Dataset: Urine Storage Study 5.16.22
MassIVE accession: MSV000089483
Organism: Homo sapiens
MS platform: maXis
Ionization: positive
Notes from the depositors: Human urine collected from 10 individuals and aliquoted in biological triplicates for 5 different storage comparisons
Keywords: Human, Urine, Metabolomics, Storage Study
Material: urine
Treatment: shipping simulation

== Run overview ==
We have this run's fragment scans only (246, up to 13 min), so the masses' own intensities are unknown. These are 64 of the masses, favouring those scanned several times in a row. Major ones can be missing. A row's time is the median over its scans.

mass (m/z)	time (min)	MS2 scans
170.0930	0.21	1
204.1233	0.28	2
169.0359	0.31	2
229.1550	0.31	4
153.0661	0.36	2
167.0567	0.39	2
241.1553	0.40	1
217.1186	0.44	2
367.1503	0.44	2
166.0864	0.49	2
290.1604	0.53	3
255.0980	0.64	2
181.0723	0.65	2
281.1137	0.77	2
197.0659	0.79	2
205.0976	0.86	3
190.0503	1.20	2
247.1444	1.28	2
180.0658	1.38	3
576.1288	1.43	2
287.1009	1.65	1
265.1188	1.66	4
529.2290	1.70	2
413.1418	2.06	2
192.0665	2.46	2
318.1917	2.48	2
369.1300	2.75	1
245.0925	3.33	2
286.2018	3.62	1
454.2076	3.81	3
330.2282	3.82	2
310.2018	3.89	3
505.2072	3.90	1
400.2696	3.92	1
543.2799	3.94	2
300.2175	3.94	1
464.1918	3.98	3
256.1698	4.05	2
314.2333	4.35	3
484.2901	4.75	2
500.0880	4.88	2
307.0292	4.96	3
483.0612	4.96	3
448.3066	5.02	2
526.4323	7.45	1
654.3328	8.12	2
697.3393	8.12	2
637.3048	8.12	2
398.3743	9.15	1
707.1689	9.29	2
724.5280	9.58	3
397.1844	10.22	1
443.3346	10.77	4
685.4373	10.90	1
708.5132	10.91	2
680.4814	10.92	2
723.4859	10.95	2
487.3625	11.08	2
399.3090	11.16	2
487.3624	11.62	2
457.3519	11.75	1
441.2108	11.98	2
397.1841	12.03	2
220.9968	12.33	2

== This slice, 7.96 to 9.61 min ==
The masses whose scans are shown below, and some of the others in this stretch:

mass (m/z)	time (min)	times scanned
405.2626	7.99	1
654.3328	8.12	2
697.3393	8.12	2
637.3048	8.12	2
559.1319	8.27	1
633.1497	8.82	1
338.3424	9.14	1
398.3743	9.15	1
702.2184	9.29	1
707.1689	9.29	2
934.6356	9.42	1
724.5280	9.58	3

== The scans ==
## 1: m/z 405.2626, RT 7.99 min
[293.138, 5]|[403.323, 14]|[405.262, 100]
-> Tentative composition C22H38NaO5+. A better scan would help confirm this.

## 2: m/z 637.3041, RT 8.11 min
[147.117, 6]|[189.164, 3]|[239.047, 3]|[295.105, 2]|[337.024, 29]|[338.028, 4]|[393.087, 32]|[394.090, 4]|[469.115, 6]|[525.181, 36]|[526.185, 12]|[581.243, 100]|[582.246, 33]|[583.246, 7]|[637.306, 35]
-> Tentative composition C33H51O8P2+. (p = 0.58).
Possible structures for C33H50O8P2 [M+H]+ (probability): CC(C)(C)c1ccc(OP2(=O)OCC3(CO2)COP(=O)(Oc2ccc(C(C)(C)C)cc2C(C)(C)C)OC3)c(C(C)(C)C)c1 0.47; none of these 0.53
Fragment ions: 637.306: C33H51O8P2+ (precursor); 581.243: C29H43O8P2+; 525.181: C25H35O8P2+; 393.087: C15H23O8P2+; 337.024: C11H15O8P2+; 147.117: C11H15+

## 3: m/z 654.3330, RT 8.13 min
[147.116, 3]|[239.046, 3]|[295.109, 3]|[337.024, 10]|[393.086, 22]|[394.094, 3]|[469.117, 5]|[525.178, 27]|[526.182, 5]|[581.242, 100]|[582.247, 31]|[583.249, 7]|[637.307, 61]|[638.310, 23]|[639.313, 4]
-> Tentative composition C33H54NO8P2+. This spectrum alone may not be enough to confirm it. (p = 0.62).
Possible structures for C33H50O8P2 [M+NH4]+ (probability): CC(C)(C)c1ccc(OP2(=O)OCC3(CO2)COP(=O)(Oc2ccc(C(C)(C)C)cc2C(C)(C)C)OC3)c(C(C)(C)C)c1 0.30; none of these 0.70
Fragment ions: 637.307: C33H51O8P2+; 581.242: C29H43O8P2+; 525.178: C25H35O8P2+; 469.117: C21H27O8P2+; 393.086: C15H23O8P2+; 337.024: C11H15O8P2+

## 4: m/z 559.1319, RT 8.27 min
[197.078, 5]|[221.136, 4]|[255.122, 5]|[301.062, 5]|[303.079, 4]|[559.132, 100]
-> Reads as siloxane background ion. A better scan would help confirm this. (p = 0.93)

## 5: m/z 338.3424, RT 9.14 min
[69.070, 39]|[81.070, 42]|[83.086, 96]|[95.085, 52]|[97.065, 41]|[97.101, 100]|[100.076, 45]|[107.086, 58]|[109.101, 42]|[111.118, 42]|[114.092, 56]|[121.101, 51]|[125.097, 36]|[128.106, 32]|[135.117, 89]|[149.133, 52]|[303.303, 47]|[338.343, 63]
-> Likely formula C22H43NO ([M+H]+, ion C22H44NO+). (p = 0.96).
Fragment ions: 338.343: C22H44NO+ (precursor); 149.133: C11H17+; 135.117: C10H15+; 128.106: C7H14NO+; 125.097: C8H13O+; 121.101: C9H13+; 114.092: C6H12NO+; 111.118: C8H15+; 109.101: C8H13+; 107.086: C8H11+; 100.076: C5H10NO+; 97.101: C7H13+; 97.065: C6H9O+; 95.085: C7H11+; 83.086: C6H11+; 81.070: C6H9+; 69.070: C5H9+

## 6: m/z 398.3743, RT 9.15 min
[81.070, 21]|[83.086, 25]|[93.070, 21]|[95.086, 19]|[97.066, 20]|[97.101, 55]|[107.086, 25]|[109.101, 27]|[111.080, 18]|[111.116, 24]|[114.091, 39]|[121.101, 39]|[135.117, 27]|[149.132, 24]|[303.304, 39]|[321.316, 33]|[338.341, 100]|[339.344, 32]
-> Small ions: 149.132 C11H17+, 135.117 C10H15+, 121.101 C9H13+, 114.091 C6H12NO+, 111.080 C7H11O+, 109.101 C8H13+, 107.086 C8H11+, 97.101 C7H13+, 95.086 C7H11+, 93.070 C7H9+, 83.086 C6H11+, 81.070 C6H9+. Ranked ion formulas (unconfirmed): C23H48N3O2+, score 0.41. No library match.

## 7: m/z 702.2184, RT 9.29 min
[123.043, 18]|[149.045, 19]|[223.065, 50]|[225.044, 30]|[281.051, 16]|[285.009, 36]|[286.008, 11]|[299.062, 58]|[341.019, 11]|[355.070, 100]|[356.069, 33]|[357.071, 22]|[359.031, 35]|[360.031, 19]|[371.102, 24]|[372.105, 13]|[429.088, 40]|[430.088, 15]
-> Small ions: 149.045 C6H5N4O+. Formula: undetermined. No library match.

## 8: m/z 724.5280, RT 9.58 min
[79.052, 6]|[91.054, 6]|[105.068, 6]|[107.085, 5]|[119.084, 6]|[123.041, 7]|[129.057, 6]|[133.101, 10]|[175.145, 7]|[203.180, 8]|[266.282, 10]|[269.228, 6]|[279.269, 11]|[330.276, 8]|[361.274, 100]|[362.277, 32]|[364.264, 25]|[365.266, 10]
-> Likely formula C41H74NO7P ([M+H]+, ion C41H75NO7P+). (p = 0.97).
Fragment ions: 364.264: C25H34NO+; 361.274: C23H37O3+; 279.269: C19H35O+; 203.180: C15H23+; 133.101: C10H13+; 107.085: C8H11+; 91.054: C7H7+

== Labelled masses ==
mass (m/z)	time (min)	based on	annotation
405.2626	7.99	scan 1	tentatively C22H38NaO5+
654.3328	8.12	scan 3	tentatively C33H54NO8P2+
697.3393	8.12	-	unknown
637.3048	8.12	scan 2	tentatively C33H51O8P2+
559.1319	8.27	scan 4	probably a siloxane background ion
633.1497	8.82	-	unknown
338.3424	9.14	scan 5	probably C22H43NO [M+H]+
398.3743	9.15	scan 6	unknown
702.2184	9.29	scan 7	unknown
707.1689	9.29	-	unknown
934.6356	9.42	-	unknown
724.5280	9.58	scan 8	probably C41H74NO7P [M+H]+